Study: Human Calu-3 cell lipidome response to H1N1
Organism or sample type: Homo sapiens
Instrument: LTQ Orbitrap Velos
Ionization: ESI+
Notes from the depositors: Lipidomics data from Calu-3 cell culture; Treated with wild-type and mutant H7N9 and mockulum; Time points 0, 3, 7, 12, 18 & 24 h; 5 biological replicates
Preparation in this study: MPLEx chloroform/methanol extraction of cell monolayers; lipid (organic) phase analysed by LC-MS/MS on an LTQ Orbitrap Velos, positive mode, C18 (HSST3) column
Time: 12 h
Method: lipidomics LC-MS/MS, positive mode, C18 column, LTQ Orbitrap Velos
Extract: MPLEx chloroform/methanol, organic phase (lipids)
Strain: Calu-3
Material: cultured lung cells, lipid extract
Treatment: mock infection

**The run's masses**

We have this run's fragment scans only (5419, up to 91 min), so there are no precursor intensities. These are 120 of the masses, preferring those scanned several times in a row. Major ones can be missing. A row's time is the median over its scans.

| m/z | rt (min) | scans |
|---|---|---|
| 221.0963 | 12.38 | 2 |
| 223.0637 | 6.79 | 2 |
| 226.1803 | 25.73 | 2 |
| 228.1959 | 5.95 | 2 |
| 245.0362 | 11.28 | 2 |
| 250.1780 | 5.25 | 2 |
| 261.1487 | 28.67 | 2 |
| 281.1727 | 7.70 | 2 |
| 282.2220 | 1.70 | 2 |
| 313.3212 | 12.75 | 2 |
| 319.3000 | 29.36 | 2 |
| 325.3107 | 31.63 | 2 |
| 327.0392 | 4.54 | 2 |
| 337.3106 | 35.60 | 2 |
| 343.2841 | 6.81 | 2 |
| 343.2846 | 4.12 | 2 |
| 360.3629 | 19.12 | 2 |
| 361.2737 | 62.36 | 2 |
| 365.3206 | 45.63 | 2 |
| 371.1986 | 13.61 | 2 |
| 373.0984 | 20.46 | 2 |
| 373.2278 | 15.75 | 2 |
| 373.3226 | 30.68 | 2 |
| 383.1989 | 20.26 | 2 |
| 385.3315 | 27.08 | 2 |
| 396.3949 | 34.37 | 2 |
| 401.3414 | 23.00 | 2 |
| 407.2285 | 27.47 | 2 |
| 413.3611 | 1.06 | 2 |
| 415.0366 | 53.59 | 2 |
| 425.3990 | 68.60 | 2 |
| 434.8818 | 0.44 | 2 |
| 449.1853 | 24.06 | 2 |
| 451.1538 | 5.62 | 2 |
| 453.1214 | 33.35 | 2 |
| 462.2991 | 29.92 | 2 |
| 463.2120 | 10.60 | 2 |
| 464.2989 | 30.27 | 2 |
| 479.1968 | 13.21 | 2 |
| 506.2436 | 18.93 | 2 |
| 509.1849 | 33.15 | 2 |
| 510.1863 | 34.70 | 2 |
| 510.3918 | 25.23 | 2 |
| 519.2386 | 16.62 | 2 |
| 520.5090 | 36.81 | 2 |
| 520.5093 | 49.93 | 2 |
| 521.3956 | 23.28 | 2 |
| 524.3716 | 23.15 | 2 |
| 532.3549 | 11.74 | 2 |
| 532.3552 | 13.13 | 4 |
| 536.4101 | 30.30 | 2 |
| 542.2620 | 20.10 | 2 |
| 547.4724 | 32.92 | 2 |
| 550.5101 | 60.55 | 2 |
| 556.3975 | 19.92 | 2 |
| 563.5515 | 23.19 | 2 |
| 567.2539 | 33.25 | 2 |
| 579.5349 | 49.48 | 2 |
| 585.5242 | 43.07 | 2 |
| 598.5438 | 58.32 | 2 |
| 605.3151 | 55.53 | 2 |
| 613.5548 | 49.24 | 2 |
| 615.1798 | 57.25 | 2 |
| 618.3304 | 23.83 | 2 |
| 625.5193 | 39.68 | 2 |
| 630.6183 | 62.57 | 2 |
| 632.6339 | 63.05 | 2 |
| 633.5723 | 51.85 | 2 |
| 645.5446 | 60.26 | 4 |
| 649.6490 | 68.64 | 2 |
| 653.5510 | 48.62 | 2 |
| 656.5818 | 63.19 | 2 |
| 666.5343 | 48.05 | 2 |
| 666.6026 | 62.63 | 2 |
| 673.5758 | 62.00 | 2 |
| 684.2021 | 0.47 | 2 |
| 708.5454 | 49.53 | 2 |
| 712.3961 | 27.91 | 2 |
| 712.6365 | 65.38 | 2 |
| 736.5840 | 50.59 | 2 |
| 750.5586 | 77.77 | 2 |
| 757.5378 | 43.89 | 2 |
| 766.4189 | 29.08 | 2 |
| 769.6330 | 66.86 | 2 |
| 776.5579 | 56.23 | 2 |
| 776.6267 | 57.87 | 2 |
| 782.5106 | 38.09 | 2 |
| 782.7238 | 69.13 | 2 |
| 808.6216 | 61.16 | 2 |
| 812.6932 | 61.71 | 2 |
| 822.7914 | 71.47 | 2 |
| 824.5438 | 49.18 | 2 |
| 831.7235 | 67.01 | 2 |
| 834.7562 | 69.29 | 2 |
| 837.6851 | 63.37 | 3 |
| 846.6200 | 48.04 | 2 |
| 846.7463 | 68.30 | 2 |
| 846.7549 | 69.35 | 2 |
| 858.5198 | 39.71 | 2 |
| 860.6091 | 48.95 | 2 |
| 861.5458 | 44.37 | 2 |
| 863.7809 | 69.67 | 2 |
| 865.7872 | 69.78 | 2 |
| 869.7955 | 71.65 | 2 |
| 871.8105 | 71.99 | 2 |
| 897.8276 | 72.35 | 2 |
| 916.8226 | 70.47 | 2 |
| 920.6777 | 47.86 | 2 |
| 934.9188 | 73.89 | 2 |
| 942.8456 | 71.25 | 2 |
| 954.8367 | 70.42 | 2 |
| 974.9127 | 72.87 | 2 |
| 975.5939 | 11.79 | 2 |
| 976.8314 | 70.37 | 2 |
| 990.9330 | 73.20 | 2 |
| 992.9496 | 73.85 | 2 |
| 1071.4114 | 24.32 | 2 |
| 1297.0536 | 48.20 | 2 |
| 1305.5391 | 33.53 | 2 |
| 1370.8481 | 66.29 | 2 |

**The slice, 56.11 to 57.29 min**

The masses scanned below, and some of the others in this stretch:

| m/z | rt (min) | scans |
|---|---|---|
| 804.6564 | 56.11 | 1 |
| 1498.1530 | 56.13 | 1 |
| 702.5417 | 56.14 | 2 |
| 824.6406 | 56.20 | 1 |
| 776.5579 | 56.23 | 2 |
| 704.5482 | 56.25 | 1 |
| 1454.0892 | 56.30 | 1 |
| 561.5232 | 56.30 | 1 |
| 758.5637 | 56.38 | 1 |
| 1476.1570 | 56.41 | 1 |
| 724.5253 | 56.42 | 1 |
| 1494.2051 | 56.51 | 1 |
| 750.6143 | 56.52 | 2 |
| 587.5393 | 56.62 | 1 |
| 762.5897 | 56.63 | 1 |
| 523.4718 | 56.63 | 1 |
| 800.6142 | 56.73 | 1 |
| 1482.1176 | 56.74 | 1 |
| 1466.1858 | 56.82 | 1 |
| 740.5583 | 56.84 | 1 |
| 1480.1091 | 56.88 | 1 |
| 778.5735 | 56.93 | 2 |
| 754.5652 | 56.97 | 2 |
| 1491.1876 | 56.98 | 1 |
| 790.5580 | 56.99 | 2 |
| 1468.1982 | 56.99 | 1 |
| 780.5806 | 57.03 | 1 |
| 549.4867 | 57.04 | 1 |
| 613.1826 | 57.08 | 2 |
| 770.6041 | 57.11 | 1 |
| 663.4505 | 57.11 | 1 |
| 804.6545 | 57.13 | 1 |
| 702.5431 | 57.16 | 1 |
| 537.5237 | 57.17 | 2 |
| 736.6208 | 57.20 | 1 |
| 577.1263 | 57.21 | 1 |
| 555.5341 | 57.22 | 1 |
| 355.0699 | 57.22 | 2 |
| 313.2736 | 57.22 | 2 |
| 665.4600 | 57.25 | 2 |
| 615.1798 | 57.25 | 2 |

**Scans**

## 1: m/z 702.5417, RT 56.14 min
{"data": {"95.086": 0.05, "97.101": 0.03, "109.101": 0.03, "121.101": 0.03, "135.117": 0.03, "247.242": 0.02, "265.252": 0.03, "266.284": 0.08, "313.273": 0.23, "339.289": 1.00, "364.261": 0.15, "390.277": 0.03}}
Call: C39H77NO7P+; most likely C39H76NO7P as [M+H]+. No structure assigned. (p = 0.99).
Peak formulas, by exact mass:
- m/z 95.086 C7H11+
- m/z 266.284 C18H36N+
- m/z 313.273 C19H37O3+
- m/z 339.289 C21H39O3+
- m/z 364.261 C18H39NO4P+

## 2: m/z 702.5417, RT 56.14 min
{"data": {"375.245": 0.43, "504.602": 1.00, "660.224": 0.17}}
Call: Composition C39H77NO7P+; not identified further. A better scan would help confirm this. Much of the strong signal is not assigned to this ion.

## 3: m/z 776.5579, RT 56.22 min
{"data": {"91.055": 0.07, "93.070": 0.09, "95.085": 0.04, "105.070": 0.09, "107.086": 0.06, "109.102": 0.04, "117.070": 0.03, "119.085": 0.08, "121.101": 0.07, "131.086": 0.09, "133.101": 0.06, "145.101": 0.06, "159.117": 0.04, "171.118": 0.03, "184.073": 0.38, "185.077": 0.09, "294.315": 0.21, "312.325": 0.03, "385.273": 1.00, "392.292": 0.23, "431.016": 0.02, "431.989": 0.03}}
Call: Composition C45H79NO7P+; not identified further. (p = 1.00). Likely class: Glycerophospholipids.
Peak formulas, by exact mass:
- m/z 91.055 C7H7+
- m/z 93.070 C7H9+
- m/z 105.070 C8H9+
- m/z 107.086 C8H11+
- m/z 109.102 C8H13+
- m/z 119.085 C9H11+
- m/z 121.101 C9H13+
- m/z 131.086 C10H11+
- m/z 133.101 C10H13+
- m/z 145.101 C11H13+
- m/z 159.117 C12H15+
- m/z 184.073 C5H15NO4P+
- m/z 294.315 C20H40N+
- m/z 385.273 C25H37O3+
- m/z 392.292 C20H43NO4P+

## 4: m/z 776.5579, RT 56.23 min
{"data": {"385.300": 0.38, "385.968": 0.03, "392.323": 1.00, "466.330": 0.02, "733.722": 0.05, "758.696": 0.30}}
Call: Best ion formula, uncertain: C45H79NO7P+.

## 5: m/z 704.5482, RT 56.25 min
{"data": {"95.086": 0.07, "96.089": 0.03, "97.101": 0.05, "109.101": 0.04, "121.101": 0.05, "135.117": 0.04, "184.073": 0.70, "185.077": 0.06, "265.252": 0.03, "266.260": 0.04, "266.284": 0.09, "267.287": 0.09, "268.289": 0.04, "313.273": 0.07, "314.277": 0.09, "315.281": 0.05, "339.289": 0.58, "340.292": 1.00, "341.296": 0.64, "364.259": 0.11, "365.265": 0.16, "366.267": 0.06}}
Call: By mass alone: 121.101 C9H13+, 95.086 C7H11+.

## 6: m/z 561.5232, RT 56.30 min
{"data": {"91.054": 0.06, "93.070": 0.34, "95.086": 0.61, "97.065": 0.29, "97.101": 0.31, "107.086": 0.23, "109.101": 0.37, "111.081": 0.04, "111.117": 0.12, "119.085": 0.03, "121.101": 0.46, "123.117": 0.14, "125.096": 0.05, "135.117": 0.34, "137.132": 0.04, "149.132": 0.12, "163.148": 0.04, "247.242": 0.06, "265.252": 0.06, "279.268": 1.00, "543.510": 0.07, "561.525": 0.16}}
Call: Best ion formula, uncertain: C37H69O3+. (p = 0.87).
Peak formulas, by exact mass:
- m/z 91.054 C7H7+
- m/z 93.070 C7H9+
- m/z 95.086 C7H11+
- m/z 97.065 C6H9O+
- m/z 97.101 C7H13+
- m/z 107.086 C8H11+
- m/z 109.101 C8H13+
- m/z 111.081 C7H11O+
- m/z 111.117 C8H15+
- m/z 121.101 C9H13+
- m/z 123.117 C9H15+
- m/z 125.096 C8H13O+
- m/z 135.117 C10H15+
- m/z 137.132 C10H17+
- m/z 149.132 C11H17+
- m/z 247.242 C18H31+
- m/z 265.252 C18H33O+
- m/z 279.268 C19H35O+
- m/z 561.525 precursor

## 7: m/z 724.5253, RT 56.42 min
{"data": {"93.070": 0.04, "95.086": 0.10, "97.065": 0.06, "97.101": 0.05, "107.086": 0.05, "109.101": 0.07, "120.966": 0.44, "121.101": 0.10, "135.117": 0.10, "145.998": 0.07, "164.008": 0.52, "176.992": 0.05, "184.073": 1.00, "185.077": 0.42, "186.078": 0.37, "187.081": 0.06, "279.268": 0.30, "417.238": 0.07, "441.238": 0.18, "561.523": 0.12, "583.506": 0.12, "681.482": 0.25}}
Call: Composition C39H76NNaO7P+; not identified further. (p = 0.96). Likely class: Glycerophospholipids.
Peak formulas, by exact mass:
- m/z 95.086 C7H11+
- m/z 97.065 C6H9O+
- m/z 97.101 C7H13+
- m/z 107.086 C8H11+
- m/z 109.101 C8H13+
- m/z 121.101 C9H13+
- m/z 135.117 C10H15+
- m/z 145.998 C2H6NNaO3P+
- m/z 164.008 C2H8NNaO4P+
- m/z 176.992 C3H7NaO5P+
- m/z 279.268 C19H35O+
- m/z 417.238 C19H39NaO6P+
- m/z 441.238 C21H39NaO6P+
- m/z 583.506 C37H68NaO3+
- m/z 681.482 C37H71NaO7P+

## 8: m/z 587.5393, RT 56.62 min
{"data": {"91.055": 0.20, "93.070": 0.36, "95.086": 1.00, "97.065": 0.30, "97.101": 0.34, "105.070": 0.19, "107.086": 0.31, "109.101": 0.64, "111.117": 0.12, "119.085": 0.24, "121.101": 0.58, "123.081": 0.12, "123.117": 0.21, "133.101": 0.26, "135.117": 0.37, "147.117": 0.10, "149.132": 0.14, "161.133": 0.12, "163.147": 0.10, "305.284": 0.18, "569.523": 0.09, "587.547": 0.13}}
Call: Best ion formula, uncertain: C39H71O3+. (p = 0.71).
Peak formulas, by exact mass:
- m/z 91.055 C7H7+
- m/z 93.070 C7H9+
- m/z 95.086 C7H11+
- m/z 97.065 C6H9O+
- m/z 97.101 C7H13+
- m/z 105.070 C8H9+
- m/z 107.086 C8H11+
- m/z 109.101 C8H13+
- m/z 111.117 C8H15+
- m/z 119.085 C9H11+
- m/z 121.101 C9H13+
- m/z 123.081 C8H11O+
- m/z 123.117 C9H15+
- m/z 133.101 C10H13+
- m/z 135.117 C10H15+
- m/z 147.117 C11H15+
- m/z 149.132 C11H17+
- m/z 161.133 C12H17+
- m/z 163.147 C12H19+
- m/z 305.284 C21H37O+
- m/z 587.547 precursor

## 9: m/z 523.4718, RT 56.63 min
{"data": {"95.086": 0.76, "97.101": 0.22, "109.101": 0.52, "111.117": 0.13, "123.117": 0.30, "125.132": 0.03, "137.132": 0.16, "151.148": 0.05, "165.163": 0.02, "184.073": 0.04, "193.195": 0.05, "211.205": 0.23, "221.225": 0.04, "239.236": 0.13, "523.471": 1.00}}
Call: Best ion formula, uncertain: C33H63O4+.
Peak formulas, by exact mass:
- m/z 95.086 C7H11+
- m/z 97.101 C7H13+
- m/z 109.101 C8H13+
- m/z 111.117 C8H15+
- m/z 123.117 C9H15+
- m/z 137.132 C10H17+
- m/z 151.148 C11H19+
- m/z 193.195 C14H25+
- m/z 211.205 C14H27O+
- m/z 239.236 C16H31O+
- m/z 523.471 precursor

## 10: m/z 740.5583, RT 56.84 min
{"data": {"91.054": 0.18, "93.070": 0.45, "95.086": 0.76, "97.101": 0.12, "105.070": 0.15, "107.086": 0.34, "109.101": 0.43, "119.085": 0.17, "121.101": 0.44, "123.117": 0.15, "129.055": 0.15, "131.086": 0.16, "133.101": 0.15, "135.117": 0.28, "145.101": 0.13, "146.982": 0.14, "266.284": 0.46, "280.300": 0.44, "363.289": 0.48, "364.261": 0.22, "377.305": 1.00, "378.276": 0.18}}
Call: Composition C42H79NO7P+; not identified further. (p = 0.99).
Peak formulas, by exact mass:
- m/z 91.054 C7H7+
- m/z 93.070 C7H9+
- m/z 95.086 C7H11+
- m/z 97.101 C7H13+
- m/z 105.070 C8H9+
- m/z 107.086 C8H11+
- m/z 109.101 C8H13+
- m/z 119.085 C9H11+
- m/z 121.101 C9H13+
- m/z 123.117 C9H15+
- m/z 129.055 C6H9O3+
- m/z 131.086 C10H11+
- m/z 133.101 C10H13+
- m/z 135.117 C10H15+
- m/z 145.101 C11H13+
- m/z 266.284 C18H36N+
- m/z 280.300 C19H38N+
- m/z 363.289 C23H39O3+
- m/z 364.261 C18H39NO4P+
- m/z 377.305 C24H41O3+
- m/z 378.276 C19H41NO4P+

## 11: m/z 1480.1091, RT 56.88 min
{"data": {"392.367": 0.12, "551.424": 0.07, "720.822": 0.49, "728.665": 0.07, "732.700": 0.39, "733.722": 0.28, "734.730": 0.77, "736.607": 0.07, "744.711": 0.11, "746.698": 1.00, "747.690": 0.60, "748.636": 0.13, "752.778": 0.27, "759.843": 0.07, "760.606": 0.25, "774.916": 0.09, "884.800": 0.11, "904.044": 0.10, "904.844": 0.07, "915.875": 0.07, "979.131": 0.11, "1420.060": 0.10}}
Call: Composition C84H157N2O14P2+; not identified further. This ion alone may not settle the call. Much of the strong signal is not assigned to this ion.

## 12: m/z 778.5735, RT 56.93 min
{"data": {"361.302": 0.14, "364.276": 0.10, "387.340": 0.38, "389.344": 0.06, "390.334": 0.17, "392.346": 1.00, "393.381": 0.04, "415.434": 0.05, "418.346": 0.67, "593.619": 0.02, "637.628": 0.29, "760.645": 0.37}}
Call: Composition C45H81NO7P+; not identified further. A better scan would help confirm this. (p = 0.98)

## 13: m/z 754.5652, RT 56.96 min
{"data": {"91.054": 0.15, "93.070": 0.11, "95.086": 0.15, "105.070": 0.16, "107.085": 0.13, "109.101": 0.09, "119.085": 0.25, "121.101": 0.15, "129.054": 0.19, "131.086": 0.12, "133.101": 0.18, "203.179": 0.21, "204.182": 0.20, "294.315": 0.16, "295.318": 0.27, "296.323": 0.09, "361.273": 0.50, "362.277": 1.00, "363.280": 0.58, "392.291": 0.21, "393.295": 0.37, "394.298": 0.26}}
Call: By mass alone: 133.101 C10H13+, 131.086 C10H11+, 121.101 C9H13+, 119.085 C9H11+, 109.101 C8H13+, 107.085 C8H11+, 105.070 C8H9+, 95.086 C7H11+, 93.070 C7H9+, 91.054 C7H7+. Often a marker: 91.054 (benzyl or tropylium); isomers are possible.

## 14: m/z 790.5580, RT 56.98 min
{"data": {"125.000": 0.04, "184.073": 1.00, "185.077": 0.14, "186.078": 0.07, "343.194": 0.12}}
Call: C42H81NO10P+; most likely C42H80NO10P as [M+H]+. No structure assigned. (p = 0.92).
Peak formulas, by exact mass:
- m/z 184.073 C5H15NO4P+
- m/z 343.194 C24H25NO+•

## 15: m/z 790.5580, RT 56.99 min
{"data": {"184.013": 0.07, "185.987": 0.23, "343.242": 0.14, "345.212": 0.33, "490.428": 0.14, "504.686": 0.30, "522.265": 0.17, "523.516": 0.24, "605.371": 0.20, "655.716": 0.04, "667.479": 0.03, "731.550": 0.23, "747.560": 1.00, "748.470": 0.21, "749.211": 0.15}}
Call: Composition C42H81NO10P+; not identified further. A better scan would help confirm this.

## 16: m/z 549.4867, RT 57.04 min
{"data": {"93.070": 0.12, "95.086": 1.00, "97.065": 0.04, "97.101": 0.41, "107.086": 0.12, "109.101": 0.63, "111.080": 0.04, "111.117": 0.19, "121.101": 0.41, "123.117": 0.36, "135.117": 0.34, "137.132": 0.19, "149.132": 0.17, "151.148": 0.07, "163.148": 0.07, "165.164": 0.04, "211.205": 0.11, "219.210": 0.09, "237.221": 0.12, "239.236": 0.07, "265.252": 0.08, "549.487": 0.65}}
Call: C35H65O4+; most likely C35H66O5 as [M+H-H2O]+. No structure assigned. (p = 0.92). Likely class: Glycerolipids.
Peak formulas, by exact mass:
- m/z 93.070 C7H9+
- m/z 95.086 C7H11+
- m/z 97.065 C6H9O+
- m/z 97.101 C7H13+
- m/z 107.086 C8H11+
- m/z 109.101 C8H13+
- m/z 111.080 C7H11O+
- m/z 111.117 C8H15+
- m/z 121.101 C9H13+
- m/z 123.117 C9H15+
- m/z 135.117 C10H15+
- m/z 137.132 C10H17+
- m/z 149.132 C11H17+
- m/z 151.148 C11H19+
- m/z 163.148 C12H19+
- m/z 165.164 C12H21+
- m/z 211.205 C14H27O+
- m/z 219.210 C16H27+
- m/z 237.221 C16H29O+
- m/z 239.236 C16H31O+
- m/z 265.252 C18H33O+
- m/z 549.487 precursor

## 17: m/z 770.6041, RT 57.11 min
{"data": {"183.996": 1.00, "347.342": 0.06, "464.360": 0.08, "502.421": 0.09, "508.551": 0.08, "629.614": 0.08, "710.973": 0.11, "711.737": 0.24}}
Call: Best ion formula, uncertain: C44H85NO7P+. A better scan would help confirm this.

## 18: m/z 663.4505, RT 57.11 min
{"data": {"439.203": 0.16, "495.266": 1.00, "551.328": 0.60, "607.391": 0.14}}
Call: [M+H]+, C42H63O4P, CC(C)(C)c1ccc(OP(=O)(Oc2ccc(C(C)(C)C)cc2C(C)(C)C)Oc2ccc(C(C)(C)C)cc2C(C)(C)C)c(C(C)(C)C)c1, Tris(2,4-di-tert-butylphenyl)phosphate [level 2].
Peak formulas, by exact mass:
- m/z 439.203 C26H32O4P+
- m/z 495.266 C30H40O4P+
- m/z 551.328 C34H48O4P+
- m/z 607.391 C38H56O4P+

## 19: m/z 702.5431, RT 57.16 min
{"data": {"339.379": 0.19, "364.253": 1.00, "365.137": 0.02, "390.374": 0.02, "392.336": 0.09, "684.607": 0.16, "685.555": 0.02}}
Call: Likely the lipid PE 34:0 (C39H78NO8P, [M+H-H2O]+). (p = 0.72)

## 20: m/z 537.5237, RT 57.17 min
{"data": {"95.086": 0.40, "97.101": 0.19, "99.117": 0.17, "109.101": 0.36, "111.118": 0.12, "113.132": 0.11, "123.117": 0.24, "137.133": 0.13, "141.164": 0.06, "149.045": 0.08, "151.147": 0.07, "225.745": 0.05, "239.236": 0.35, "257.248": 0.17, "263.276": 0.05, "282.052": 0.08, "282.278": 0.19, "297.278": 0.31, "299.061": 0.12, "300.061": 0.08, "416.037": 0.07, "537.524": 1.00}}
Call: Best ion formula, uncertain: C35H69O3+. This ion alone may not settle the call. (p = 0.54).
Peak formulas, by exact mass:
- m/z 95.086 C7H11+
- m/z 97.101 C7H13+
- m/z 99.117 C7H15+
- m/z 109.101 C8H13+
- m/z 111.118 C8H15+
- m/z 113.132 C8H17+
- m/z 123.117 C9H15+
- m/z 137.133 C10H17+
- m/z 141.164 C10H21+
- m/z 151.147 C11H19+
- m/z 239.236 C16H31O+
- m/z 257.248 C16H33O2+
- m/z 297.278 C19H37O2+
- m/z 537.524 precursor

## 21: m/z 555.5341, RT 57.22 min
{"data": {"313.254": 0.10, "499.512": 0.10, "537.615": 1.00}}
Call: Best ion formula, uncertain: C35H71O4+. A better scan would help confirm this. Much of the strong signal is not assigned to this ion.

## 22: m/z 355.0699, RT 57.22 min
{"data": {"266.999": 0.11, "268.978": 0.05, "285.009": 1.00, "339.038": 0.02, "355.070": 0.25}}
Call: Reads as siloxane background ion. (p = 0.95)

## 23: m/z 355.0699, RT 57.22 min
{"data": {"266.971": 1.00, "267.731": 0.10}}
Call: Reads as inorganic or metal-containing ion. (p = 0.65)

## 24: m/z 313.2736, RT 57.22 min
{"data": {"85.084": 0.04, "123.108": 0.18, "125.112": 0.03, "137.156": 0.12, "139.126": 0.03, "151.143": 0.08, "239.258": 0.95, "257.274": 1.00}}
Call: Composition C19H37O3+; not identified further. A better scan would help confirm this.

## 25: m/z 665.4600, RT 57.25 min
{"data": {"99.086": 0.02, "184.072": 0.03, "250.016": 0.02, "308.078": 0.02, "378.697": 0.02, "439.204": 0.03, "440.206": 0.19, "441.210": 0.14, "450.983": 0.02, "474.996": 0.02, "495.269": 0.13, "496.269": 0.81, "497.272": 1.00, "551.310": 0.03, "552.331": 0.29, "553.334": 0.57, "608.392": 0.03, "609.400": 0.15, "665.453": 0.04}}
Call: Best ion formula, uncertain: C42H64O4P+. What was isolated is the M+2 isotope of that ion.

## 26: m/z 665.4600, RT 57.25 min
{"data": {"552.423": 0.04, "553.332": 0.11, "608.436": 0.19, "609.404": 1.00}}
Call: Tentatively Tris(2,4-di-tert-butylphenyl)phosphate, CC(C)(C)c1ccc(OP(=O)(Oc2ccc(C(C)(C)C)cc2C(C)(C)C)Oc2ccc(C(C)(C)C)cc2C(C)(C)C)c(C(C)(C)C)c1 (C42H63O4P, [M+H]+). What was isolated is the M+2 isotope of that ion. (p = 0.65)

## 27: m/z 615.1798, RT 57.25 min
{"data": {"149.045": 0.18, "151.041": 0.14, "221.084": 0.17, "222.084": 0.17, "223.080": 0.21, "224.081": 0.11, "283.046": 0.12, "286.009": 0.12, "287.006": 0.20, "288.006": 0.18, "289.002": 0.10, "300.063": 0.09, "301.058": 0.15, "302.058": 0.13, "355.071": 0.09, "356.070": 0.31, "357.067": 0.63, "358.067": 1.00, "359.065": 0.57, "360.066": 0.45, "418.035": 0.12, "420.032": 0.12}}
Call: Tentative formulas, best first: C27H32N2NaO13+ 0.08.

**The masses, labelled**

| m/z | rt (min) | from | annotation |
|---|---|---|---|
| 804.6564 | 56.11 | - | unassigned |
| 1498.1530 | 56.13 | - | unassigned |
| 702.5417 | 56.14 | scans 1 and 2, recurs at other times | probably C39H76NO7P [M+H]+ (perhaps background, or a peak's tail) |
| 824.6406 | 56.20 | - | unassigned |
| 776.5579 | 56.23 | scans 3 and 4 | C45H79NO7P+ |
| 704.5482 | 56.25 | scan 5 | unassigned |
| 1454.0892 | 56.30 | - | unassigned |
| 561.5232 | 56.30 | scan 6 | tentatively C37H69O3+ |
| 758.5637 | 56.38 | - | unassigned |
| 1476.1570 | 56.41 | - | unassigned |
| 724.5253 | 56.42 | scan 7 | C39H76NNaO7P+ |
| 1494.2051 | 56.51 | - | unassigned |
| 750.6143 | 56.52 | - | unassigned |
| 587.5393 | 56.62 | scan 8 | tentatively C39H71O3+ |
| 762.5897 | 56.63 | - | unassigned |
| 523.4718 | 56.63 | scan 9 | tentatively C33H63O4+ |
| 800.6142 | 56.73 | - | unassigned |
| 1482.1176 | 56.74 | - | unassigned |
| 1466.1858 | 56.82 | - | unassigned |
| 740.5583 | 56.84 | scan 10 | C42H79NO7P+ |
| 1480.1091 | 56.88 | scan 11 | probably C84H157N2O14P2+ (the spectrum may be mixed) |
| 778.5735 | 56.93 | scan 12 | probably C45H81NO7P+ |
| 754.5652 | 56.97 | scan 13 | unassigned |
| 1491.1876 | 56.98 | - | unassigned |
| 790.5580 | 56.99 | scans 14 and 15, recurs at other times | probably C42H80NO10P [M+H]+ (perhaps background, or a peak's tail) |
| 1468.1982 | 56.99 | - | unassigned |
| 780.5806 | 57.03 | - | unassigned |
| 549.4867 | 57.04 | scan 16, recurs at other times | probably C35H66O5 [M+H-H2O]+ (perhaps background, or a peak's tail) |
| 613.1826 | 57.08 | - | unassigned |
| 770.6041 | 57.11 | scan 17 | tentatively C44H85NO7P+ |
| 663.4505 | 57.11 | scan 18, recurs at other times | putatively Tris(2,4-di-tert-butylphenyl)phosphate, C42H63O4P [M+H]+, usually a lab contaminant (perhaps background, or a peak's tail) |
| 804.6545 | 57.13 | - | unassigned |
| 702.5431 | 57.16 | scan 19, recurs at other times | likely PE 34:0, C39H78NO8P [M+H-H2O]+ (perhaps background, or a peak's tail) |
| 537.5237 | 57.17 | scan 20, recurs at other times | tentatively C35H69O3+ (perhaps background, or a peak's tail) |
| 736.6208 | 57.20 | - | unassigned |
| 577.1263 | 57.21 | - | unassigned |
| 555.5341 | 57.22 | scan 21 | tentatively C35H71O4+ (the spectrum may be mixed) |
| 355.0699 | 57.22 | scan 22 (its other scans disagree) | probably a siloxane background ion |
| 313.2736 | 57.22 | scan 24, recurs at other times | probably C19H37O3+ (perhaps background, or a peak's tail) |
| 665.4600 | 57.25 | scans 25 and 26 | perhaps an isotope peak of C42H64O4P+ |
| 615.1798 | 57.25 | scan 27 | unassigned |